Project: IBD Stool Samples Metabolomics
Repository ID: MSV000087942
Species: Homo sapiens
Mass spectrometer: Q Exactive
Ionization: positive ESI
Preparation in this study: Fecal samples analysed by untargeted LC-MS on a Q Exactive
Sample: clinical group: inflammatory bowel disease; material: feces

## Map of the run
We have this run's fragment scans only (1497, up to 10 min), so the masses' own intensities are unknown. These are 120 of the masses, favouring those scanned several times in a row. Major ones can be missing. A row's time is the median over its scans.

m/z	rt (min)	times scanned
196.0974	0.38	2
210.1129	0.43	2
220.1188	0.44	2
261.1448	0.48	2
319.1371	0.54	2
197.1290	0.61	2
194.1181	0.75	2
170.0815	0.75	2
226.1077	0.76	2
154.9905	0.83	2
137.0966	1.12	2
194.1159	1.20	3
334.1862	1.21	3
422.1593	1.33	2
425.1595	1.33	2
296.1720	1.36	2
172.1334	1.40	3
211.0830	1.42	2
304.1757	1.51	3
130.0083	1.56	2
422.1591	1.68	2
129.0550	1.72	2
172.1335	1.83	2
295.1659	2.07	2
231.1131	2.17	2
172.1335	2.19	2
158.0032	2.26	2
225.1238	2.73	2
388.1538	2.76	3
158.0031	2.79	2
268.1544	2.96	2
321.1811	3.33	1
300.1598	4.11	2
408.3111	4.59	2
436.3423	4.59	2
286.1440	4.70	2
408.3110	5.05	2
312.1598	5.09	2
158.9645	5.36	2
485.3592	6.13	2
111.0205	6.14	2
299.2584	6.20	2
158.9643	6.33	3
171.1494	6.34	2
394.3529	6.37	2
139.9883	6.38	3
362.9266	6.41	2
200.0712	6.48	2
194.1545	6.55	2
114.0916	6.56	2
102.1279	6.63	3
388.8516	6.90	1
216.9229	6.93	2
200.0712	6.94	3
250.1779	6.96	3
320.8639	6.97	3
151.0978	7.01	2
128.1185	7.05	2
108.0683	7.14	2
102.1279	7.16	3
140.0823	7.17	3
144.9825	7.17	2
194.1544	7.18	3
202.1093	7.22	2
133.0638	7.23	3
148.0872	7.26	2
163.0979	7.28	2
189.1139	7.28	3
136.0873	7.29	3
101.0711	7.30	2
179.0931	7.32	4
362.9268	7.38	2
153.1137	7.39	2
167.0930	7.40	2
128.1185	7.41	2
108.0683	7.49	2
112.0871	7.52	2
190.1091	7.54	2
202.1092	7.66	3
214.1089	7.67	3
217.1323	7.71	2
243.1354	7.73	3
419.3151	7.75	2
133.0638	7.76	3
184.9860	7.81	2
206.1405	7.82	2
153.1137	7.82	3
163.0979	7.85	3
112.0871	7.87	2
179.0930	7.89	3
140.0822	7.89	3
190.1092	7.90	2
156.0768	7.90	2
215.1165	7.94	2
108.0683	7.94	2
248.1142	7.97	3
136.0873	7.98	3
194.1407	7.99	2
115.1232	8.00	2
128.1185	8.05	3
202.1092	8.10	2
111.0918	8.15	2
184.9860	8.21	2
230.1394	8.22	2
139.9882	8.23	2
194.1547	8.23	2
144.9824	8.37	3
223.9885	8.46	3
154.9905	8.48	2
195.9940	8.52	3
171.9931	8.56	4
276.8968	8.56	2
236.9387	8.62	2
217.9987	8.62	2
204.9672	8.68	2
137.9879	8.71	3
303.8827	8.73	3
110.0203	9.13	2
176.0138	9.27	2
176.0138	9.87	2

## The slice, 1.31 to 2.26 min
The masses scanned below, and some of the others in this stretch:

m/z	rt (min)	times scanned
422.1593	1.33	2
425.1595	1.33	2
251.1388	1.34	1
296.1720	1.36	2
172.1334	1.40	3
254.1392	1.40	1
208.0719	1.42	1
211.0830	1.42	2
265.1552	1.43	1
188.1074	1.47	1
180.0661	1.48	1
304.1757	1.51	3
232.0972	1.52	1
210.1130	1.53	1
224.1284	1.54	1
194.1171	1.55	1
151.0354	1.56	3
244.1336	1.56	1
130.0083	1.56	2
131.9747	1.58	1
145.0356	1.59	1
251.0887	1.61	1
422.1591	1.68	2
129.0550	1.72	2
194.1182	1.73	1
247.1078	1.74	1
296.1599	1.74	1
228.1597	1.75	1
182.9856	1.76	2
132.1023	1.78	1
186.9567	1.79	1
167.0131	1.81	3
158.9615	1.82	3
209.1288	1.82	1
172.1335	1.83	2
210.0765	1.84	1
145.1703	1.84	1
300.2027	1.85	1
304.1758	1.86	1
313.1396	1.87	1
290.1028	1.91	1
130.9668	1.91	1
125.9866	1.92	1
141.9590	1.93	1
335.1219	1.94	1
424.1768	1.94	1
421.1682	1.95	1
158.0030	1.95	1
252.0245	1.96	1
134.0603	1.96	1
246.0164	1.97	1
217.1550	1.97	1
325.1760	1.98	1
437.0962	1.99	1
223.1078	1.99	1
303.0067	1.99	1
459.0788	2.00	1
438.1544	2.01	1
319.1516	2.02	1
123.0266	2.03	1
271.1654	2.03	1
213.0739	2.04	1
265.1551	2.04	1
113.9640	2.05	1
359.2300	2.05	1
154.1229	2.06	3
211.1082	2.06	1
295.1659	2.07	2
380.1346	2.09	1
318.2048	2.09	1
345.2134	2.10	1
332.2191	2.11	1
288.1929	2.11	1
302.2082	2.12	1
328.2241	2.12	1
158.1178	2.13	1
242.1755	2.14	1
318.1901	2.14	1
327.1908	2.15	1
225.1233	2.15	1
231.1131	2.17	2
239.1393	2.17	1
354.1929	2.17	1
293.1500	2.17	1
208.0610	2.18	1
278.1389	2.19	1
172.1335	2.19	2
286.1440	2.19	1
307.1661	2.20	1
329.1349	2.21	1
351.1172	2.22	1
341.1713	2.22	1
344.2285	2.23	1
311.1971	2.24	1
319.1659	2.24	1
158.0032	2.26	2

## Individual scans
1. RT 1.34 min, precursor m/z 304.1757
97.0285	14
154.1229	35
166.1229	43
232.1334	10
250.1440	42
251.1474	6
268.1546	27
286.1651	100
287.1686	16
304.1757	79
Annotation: Likely formula C14H25NO6 ([M+H]+, ion C14H26NO6+).
Candidates for C14H25NO6 [M+H]+, with the chance of each:
  O=C(O)CC1(CNCC2(O)OCC(O)C2O)CCCCC1 (in silico): 0.14
  CC(C)CC1CC(=O)N(CC2(O)OCC(O)C(O)C2O)C1: 0.03
  none of these: 0.83
Peaks:
  304.1757 precursor
  286.1651 C14H24NO5+ (loss of H2O)
  268.1546 C14H22NO4+ (loss of 2 H2O)
  250.1440 C14H20NO3+ (loss of 3 H2O)
  232.1334 C14H18NO2+
  166.1229 C10H16NO+
  154.1229 C9H16NO+
  97.0285 C5H5O2+

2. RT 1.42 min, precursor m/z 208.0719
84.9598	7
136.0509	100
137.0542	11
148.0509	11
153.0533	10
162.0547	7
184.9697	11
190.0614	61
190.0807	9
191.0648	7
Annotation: Likely formula C9H9N3O3 ([M+H]+, ion C9H10N3O3+).
Candidates for C9H9N3O3 [M+H]+, with the chance of each:
  triazolopropionic acid, O=C(O)CCn1nc2ccccn2c1=O: 0.45
  none of these: 0.55
Peaks:
  190.0614 C9H8N3O2+ (loss of H2O)
  153.0533 C6H7N3O2+•
  148.0509 C7H6N3O+ (loss of C2H4O2)
  136.0509 C6H6N3O+ (loss of C3H4O2)

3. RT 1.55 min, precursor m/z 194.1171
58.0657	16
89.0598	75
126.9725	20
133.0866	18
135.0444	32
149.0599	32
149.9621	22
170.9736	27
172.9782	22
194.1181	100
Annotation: The ion is C11H16NO2+.

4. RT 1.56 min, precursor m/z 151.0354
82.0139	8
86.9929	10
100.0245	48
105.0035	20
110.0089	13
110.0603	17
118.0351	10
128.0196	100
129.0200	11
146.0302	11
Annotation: Reads as magnesium adduct ion (MgC5H7N2O2+).

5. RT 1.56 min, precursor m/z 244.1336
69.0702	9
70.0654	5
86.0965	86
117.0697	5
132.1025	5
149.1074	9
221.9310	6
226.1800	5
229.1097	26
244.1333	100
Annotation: The ion is C15H18NO2+.
Peaks:
  244.1333 precursor
  229.1097 C14H15NO2+•
  117.0697 C9H9+
  86.0965 C5H12N+
  70.0654 C4H8N+
  69.0702 C5H9+

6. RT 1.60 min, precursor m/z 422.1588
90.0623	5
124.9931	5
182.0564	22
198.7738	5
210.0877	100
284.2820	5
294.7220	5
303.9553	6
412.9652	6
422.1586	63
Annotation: Likely formula C19H24ClN5O4 ([M+H]+, ion C19H25ClN5O4+). This scan alone may not settle the call.
Candidates for C19H24ClN5O4 [M+H]+, with the chance of each:
  O=c1n(CCCN2CCN(c3ccc(O)c(Cl)c3)CC2)nc2n1C=CC(O)C2O: 0.36
  none of these: 0.64
Peaks:
  422.1586 precursor
  210.0877 C9H12N3O3+
  182.0564 C7H8N3O3+

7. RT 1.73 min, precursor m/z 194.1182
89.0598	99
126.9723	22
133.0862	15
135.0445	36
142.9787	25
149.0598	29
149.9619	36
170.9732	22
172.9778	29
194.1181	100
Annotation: Tentative composition C11H16NO2+. This scan alone may not settle the call.

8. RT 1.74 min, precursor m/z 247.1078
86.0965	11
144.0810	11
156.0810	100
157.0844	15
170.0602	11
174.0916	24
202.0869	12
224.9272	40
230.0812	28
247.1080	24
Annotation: Likely formula C13H14N2O3 ([M+H]+, ion C13H15N2O3+).
Candidates for C13H14N2O3 [M+H]+, with the chance of each:
  O=C(O)C1Cc2c([nH]c3ccccc23)C(CO)N1: 0.28
  N-Acetyltryptophan, CC(=O)NC(Cc1c[nH]c2ccccc12)C(=O)O: 0.04
  none of these: 0.68
Peaks:
  247.1080 precursor
  230.0812 C13H12NO3+ (loss of NH3)
  202.0869 C12H12NO2+ (loss of CH3NO)
  174.0916 C11H12NO+ (loss of C2H3NO2)
  170.0602 C11H8NO+ (loss of C2H7NO2)
  156.0810 C11H10N+ (loss of C2H5NO3)
  144.0810 C10H10N+

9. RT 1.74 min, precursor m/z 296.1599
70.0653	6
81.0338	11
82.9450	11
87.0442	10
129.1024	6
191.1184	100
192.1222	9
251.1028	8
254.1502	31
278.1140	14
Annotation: Likely formula C14H18N2O4 ([M+NH4]+, ion C14H22N3O4+). This scan alone may not settle the call.
Peaks:
  254.1502 C12H20N3O3+ (loss of C2H2O)
  251.1028 C12H15N2O4+ (loss of C2H7N)
  191.1184 C11H15N2O+
  129.1024 C6H13N2O+
  87.0442 C4H7O2+
  81.0338 C5H5O+
  70.0653 C4H8N+

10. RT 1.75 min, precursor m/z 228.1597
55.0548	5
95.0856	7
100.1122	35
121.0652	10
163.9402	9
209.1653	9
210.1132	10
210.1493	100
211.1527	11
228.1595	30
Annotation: Likely formula C12H21NO3 ([M+H]+, ion C12H22NO3+).
Peaks:
  228.1595 precursor
  210.1493 C12H20NO2+ (loss of H2O)
  121.0652 C8H9O+
  100.1122 C6H14N+
  95.0856 C7H11+
  55.0548 C4H7+

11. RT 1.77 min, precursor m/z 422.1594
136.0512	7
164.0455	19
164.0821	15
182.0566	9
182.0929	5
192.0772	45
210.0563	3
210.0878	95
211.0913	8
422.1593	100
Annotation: [M+H]+ of C19H24ClN5O4; best candidate, uncertain: O=c1n(CCCN2CCN(c3ccc(O)c(Cl)c3)CC2)nc2n1C=CC(O)C2O.
Candidates for C19H24ClN5O4 [M+H]+, with the chance of each:
  O=c1n(CCCN2CCN(c3ccc(O)c(Cl)c3)CC2)nc2n1C=CC(O)C2O: 0.64
  none of these: 0.36
Peaks:
  422.1593 precursor
  210.0878 C9H12N3O3+
  192.0772 C9H10N3O2+
  182.0929 C8H12N3O2+
  182.0566 C7H8N3O3+
  164.0821 C8H10N3O+
  164.0455 C7H6N3O2+
  136.0512 C6H6N3O+

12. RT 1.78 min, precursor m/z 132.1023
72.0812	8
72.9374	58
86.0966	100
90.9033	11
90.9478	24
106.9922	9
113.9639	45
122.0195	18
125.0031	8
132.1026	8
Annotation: Likely formula C6H13NO2 ([M+H]+, ion C6H14NO2+). Some main peaks are unassigned, so the spectrum may be mixed.

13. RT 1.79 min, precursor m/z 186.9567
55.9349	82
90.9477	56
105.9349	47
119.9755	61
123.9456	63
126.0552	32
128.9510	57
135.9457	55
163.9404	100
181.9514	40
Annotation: Reads as inorganic or metal-containing ion.

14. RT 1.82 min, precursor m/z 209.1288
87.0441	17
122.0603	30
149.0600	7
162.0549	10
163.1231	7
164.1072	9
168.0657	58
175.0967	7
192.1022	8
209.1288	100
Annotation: Tentative composition C11H17N2O2+.

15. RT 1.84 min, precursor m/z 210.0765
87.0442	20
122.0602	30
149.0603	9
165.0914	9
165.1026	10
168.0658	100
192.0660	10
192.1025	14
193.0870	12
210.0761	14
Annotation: Likely formula C10H11NO4 ([M+H]+, ion C10H12NO4+).
Candidates for C10H11NO4 [M+H]+, with the chance of each:
  2-(4-acetamidophenoxy)acetic acid, CC(=O)Nc1ccc(OCC(=O)O)cc1: 0.21
  none of these: 0.79
Peaks:
  210.0761 precursor
  192.0660 C10H10NO3+ (loss of H2O)
  168.0658 C8H10NO3+ (loss of C2H2O)
  149.0603 C9H9O2+ (loss of CH3NO2)
  122.0602 C7H8NO+ (loss of C3H4O3)
  87.0442 C4H7O2+

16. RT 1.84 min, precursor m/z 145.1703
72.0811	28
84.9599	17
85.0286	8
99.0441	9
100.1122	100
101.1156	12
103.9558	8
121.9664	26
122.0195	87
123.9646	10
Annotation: Likely formula C8H20N2 ([M+H]+, ion C8H21N2+).

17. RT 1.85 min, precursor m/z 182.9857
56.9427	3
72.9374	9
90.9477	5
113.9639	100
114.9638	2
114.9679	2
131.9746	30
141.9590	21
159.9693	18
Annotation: Reads as inorganic or metal-containing ion.

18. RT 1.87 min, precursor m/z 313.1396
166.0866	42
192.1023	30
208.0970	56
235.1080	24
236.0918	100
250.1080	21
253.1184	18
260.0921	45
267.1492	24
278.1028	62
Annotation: Likely formula C14H20N2O6 ([M+H]+, ion C14H21N2O6+).
Peaks:
  278.1028 C14H16NO5+ (loss of H2O + NH3)
  260.0921 C14H14NO4+ (loss of 2 H2O + NH3)
  253.1184 C12H17N2O4+ (loss of C2H4O2)
  250.1080 C13H16NO4+ (loss of CH5NO2)
  236.0918 C12H14NO4+ (loss of C2H7NO2)
  235.1080 C12H15N2O3+ (loss of C2H6O3)
  208.0970 C11H14NO3+
  192.1023 C11H14NO2+
  166.0866 C9H12NO2+

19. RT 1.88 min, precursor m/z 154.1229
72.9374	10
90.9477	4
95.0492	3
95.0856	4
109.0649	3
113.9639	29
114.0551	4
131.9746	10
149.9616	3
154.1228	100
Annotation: Tentative composition C9H16NO+. This scan alone may not settle the call.

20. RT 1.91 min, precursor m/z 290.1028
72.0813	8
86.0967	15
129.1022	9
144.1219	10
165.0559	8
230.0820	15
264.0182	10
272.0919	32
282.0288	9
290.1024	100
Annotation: The ion is C15H16NO5+. This scan alone may not settle the call.

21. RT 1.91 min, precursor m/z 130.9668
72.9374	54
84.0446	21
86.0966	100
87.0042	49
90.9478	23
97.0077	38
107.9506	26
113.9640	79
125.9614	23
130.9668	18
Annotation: Reads as iron adduct ion (FeC2H5NO2+).

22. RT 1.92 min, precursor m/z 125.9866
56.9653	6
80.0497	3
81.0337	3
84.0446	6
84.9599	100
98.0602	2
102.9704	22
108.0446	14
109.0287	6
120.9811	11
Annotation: Reads as calcium adduct ion (CaC3H4NO2+).

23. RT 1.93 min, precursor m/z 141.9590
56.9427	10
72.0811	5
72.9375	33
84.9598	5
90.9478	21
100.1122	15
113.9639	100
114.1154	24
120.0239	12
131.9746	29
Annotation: Reads as inorganic or metal-containing ion.

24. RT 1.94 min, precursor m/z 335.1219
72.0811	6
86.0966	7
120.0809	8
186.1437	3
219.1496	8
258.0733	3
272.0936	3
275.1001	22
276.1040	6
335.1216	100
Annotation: Appears at about the same time as scan 18, and the two masses fit one molecule, C14H20N2O6, as [M+H]+ there and [M+Na]+ here. That would make the ion C14H20N2NaO6+.
Peaks:
  335.1216 precursor
  275.1001 C12H16N2NaO4+ (loss of C2H4O2)
  258.0733 C12H13NNaO4+ (loss of C2H7NO2)
  120.0809 C8H10N+
  86.0966 C5H12N+
  72.0811 C4H10N+

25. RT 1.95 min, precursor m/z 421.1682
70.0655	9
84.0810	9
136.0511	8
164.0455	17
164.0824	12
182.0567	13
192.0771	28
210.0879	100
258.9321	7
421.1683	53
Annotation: Tentative composition C16H30NaO11+. Another ion of the same compound would help confirm this.

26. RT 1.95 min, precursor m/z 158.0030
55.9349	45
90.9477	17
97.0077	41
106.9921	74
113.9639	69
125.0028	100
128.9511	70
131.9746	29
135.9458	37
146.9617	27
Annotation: Reads as iron adduct ion (FeC5H10O2+). This scan alone may not settle the call.

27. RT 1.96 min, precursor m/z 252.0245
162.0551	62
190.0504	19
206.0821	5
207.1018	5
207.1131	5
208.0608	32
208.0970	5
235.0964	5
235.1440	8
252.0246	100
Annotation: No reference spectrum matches. No formula scored well.

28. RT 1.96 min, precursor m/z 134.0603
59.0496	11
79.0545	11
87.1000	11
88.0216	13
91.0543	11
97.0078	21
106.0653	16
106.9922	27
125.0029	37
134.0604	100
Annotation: The ion is C8H8NO+.

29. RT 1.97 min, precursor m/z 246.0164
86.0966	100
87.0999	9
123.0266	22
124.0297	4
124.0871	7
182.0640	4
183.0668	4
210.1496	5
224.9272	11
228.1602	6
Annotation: Tentative composition C10H9KNO4+. Another ion of the same compound would help confirm this. Some main peaks are unassigned, so the spectrum may be mixed.

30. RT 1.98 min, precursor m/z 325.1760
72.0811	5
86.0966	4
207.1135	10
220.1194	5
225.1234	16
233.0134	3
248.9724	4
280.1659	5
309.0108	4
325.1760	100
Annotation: Tentative composition C16H25N2O5+. Another ion of the same compound would help confirm this.
Peaks:
  325.1760 precursor
  225.1234 C11H17N2O3+
  220.1194 C9H18NO5+
  207.1135 C11H15N2O2+
  86.0966 C5H12N+
  72.0811 C4H10N+

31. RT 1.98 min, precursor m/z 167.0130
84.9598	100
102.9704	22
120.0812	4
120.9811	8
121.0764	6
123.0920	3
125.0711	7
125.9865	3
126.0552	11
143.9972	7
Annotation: Reads as calcium adduct ion (CaC5H7N2O2+).

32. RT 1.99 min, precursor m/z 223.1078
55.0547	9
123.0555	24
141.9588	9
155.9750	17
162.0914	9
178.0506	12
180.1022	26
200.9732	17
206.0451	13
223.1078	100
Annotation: Likely formula C11H15N2O3 ([M]+, ion C11H15N2O3+).
Candidates for C11H15N2O3 [M]+, with the chance of each:
  5-(3-carbamoylpyridin-1-ium-1-yl)pentanoic acid, NC(=O)c1ccc[n+](CCCCC(=O)O)c1: 0.51
  5-(4-carbamoylpyridin-1-ium-1-yl)pentanoic acid, NC(=O)c1cc[n+](CCCCC(=O)O)cc1: 0.06
  none of these: 0.43
Peaks:
  223.1078 precursor
  180.1022 C10H14NO2+ (loss of HNCO)
  178.0506 C9H8NO3+ (loss of C2H7N)
  162.0914 C10H12NO+ (loss of CH3NO2)
  123.0555 C6H7N2O+
  55.0547 C4H7+

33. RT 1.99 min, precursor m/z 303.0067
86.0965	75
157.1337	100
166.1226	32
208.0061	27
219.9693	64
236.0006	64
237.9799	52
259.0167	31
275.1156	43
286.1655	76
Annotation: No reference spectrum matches. No formula scored well. Mass differences fit CO2 to 259.0167. Small ions: 86.0965 C5H12N+. Possible markers: 86.0965 (leucine or isoleucine immonium).

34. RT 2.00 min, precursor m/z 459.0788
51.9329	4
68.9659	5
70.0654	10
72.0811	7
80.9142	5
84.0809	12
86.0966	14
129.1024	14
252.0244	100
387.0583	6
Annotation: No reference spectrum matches. No formula scored well. Small ions: 129.1024 C6H13N2O+, 86.0966 C5H12N+, 84.0809 C5H10N+, 72.0811 C4H10N+, 70.0654 C4H8N+.

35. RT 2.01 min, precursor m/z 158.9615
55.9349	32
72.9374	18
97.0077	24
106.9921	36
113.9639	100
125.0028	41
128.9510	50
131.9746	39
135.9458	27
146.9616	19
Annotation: Reads as salt cluster ion.

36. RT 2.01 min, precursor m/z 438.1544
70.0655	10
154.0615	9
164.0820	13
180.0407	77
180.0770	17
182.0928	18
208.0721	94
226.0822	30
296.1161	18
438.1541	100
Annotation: Likely formula C19H24ClN5O5 ([M+H]+, ion C19H25ClN5O5+). Class: Diazinanes.
Peaks:
  438.1541 precursor
  296.1161 C14H19ClN3O2+
  226.0822 C9H12N3O4+
  208.0721 C9H10N3O3+
  182.0928 C8H12N3O2+
  180.0770 C8H10N3O2+
  180.0407 C7H6N3O3+
  164.0820 C8H10N3O+
  154.0615 C6H8N3O2+
  70.0655 C4H8N+

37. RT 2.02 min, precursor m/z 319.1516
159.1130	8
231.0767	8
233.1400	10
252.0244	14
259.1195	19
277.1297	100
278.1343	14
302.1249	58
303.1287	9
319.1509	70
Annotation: Tentative composition C14H19N6O3+.
Peaks:
  319.1509 precursor
  302.1249 C14H16N5O3+ (loss of NH3)
  277.1297 C13H17N4O3+ (loss of CH2N2)
  259.1195 C13H15N4O2+ (loss of CH4N2O)
  233.1400 C12H17N4O+ (loss of C2H2N2O2)
  231.0767 C12H11N2O3+ (loss of C2H8N4)
  159.1130 C7H15N2O2+

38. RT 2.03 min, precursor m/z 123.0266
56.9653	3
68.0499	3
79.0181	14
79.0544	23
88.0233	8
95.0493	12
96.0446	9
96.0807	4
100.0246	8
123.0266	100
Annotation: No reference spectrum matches. No formula scored well.

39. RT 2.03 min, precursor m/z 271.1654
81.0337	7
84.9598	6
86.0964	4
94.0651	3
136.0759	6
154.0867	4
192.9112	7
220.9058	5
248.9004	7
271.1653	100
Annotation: Likely formula C13H22N2O4 ([M+H]+, ion C13H23N2O4+). This scan alone may not settle the call.
Peaks:
  271.1653 precursor
  154.0867 C8H12NO2+
  136.0759 C8H10NO+
  94.0651 C6H8N+
  86.0964 C5H12N+
  81.0337 C5H5O+

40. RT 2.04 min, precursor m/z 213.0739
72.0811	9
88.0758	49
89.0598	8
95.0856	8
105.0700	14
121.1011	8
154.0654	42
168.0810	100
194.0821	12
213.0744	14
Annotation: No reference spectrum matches. No formula scored well. Small ions: 105.0700 C8H9+, 95.0856 C7H11+, 89.0598 C4H9O2+.

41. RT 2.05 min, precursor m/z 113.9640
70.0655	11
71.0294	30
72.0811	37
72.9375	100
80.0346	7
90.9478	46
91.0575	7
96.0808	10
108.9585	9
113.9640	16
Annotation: Reads as iron adduct ion (FeC2H4NO+).

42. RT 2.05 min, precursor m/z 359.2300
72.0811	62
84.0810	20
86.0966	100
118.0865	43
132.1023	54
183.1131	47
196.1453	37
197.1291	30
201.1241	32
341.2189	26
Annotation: Tentatively Gln-Val-Leu, CC(C)CC(NC(=O)C(NC(=O)C(N)CCC(N)=O)C(C)C)C(=O)O or a related isomer (C16H30N4O5, [M+H]+).
Candidates for C16H30N4O5 [M+H]+, with the chance of each:
  Gln-Val-Leu, CC(C)CC(NC(=O)C(NC(=O)C(N)CCC(N)=O)C(C)C)C(=O)O: 0.33
  Gln-Val-Ile, CCC(C)C(NC(=O)C(NC(=O)C(N)CCC(N)=O)C(C)C)C(=O)O: 0.12
  none of these: 0.55
Peaks:
  341.2189 C16H29N4O4+ (loss of H2O)
  201.1241 C9H17N2O3+
  197.1291 C10H17N2O2+
  196.1453 C10H18N3O+
  183.1131 C9H15N2O2+
  132.1023 C6H14NO2+
  118.0865 C5H12NO2+
  86.0966 C5H12N+
  84.0810 C5H10N+
  72.0811 C4H10N+

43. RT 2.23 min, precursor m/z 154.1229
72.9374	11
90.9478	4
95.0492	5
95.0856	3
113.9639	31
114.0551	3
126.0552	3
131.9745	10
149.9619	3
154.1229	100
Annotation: Tentative composition C9H16NO+. This scan alone may not settle the call.

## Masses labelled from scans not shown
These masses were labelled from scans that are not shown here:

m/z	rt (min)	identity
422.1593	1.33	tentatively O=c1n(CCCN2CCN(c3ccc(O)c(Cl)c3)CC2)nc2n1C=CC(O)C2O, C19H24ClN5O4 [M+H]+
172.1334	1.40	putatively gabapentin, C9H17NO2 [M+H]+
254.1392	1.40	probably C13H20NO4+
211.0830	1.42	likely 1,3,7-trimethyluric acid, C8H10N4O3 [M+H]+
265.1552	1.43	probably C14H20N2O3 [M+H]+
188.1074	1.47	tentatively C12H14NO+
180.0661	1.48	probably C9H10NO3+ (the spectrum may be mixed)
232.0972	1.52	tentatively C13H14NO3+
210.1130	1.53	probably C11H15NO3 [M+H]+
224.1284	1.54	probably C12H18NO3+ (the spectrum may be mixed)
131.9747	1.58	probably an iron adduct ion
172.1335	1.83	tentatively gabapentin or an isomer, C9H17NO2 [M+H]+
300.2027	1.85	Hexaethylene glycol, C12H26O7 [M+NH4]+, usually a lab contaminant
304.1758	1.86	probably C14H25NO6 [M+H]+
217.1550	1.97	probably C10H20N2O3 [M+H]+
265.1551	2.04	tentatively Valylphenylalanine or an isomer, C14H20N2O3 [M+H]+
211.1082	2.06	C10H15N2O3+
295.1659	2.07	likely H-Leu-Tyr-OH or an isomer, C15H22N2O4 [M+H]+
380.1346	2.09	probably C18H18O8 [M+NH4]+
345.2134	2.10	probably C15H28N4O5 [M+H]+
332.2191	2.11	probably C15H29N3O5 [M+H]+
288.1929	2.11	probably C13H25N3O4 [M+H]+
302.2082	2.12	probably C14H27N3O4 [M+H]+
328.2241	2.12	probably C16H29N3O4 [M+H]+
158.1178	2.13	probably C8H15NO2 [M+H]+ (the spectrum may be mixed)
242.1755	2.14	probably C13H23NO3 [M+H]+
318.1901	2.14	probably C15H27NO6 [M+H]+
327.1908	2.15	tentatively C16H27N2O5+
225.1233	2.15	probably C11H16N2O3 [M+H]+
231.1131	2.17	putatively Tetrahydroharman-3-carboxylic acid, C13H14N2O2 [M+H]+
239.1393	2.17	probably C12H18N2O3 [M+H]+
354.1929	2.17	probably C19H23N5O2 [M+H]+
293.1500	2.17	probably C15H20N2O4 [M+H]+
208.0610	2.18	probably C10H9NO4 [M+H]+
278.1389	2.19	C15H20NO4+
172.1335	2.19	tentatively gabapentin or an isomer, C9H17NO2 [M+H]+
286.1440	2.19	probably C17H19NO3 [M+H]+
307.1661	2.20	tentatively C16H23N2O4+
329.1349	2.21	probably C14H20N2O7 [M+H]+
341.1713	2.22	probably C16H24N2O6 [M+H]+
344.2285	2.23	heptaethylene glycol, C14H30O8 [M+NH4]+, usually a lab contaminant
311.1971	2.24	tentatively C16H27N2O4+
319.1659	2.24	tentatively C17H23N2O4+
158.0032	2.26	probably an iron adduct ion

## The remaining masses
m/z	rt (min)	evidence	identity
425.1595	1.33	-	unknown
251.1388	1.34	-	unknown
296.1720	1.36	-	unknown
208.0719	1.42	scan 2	probably C9H9N3O3 [M+H]+
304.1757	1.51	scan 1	probably C14H25NO6 [M+H]+
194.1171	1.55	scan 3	probably C11H16NO2+
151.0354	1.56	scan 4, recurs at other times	probably a magnesium adduct ion (perhaps background, or a peak's tail)
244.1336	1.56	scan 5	C15H18NO2+
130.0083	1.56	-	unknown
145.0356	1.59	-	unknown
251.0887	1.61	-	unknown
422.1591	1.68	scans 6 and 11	tentatively O=c1n(CCCN2CCN(c3ccc(O)c(Cl)c3)CC2)nc2n1C=CC(O)C2O, C19H24ClN5O4 [M+H]+
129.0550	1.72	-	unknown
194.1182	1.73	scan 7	tentatively C11H16NO2+
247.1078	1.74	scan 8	probably C13H14N2O3 [M+H]+
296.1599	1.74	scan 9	probably C14H18N2O4 [M+NH4]+
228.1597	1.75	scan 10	probably C12H21NO3 [M+H]+
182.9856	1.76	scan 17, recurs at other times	probably an inorganic or metal-containing ion (perhaps background, or a peak's tail)
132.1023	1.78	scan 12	probably C6H13NO2 [M+H]+ (the spectrum may be mixed)
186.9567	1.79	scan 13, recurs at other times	probably an inorganic or metal-containing ion (perhaps background, or a peak's tail)
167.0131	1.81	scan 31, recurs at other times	probably a calcium adduct ion (perhaps background, or a peak's tail)
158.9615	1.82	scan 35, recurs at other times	probably a salt cluster ion (perhaps background, or a peak's tail)
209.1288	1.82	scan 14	tentatively C11H17N2O2+
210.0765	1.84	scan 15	probably C10H11NO4 [M+H]+
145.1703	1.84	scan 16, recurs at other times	probably C8H20N2 [M+H]+ (perhaps background, or a peak's tail)
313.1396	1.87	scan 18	probably C14H20N2O6 [M+H]+
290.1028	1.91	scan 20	probably C15H16NO5+
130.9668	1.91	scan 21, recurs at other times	probably an iron adduct ion (perhaps background, or a peak's tail)
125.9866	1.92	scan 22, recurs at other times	probably a calcium adduct ion (perhaps background, or a peak's tail)
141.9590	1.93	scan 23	probably an inorganic or metal-containing ion
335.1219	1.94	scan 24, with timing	probably [M+Na]+ of the molecule that gives 313.1396 (C14H20N2O6)
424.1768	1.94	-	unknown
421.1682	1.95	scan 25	tentatively C16H30NaO11+
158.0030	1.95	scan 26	probably an iron adduct ion
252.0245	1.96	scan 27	unknown
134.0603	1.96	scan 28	probably C8H8NO+
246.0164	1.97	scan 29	tentatively C10H9KNO4+ (the spectrum may be mixed)
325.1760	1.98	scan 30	tentatively C16H25N2O5+
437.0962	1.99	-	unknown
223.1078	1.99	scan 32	probably C11H15N2O3 [M]+
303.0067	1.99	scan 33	unknown
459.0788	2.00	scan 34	unknown
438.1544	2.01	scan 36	probably C19H24ClN5O5 [M+H]+
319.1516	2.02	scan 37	tentatively C14H19N6O3+
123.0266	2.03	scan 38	unknown
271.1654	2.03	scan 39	probably C13H22N2O4 [M+H]+
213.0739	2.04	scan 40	unknown
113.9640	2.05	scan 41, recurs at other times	probably an iron adduct ion (perhaps background, or a peak's tail)
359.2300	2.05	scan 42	tentatively Gln-Val-Leu or an isomer, C16H30N4O5 [M+H]+
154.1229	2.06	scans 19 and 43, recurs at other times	tentatively C9H16NO+ (perhaps background, or a peak's tail)
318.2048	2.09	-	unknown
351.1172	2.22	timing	probably [M+Na]+ of the molecule that gives 329.1349 (C14H20N2O7)

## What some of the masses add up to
- At 1.87 min, 2 masses probably come from one molecule, C14H20N2O6: 313.1396 [M+H]+ and 335.1219 [M+Na]+.
- At 2.21 min, 2 masses probably come from one molecule, C14H20N2O7: 329.1349 [M+H]+ and 351.1172 [M+Na]+.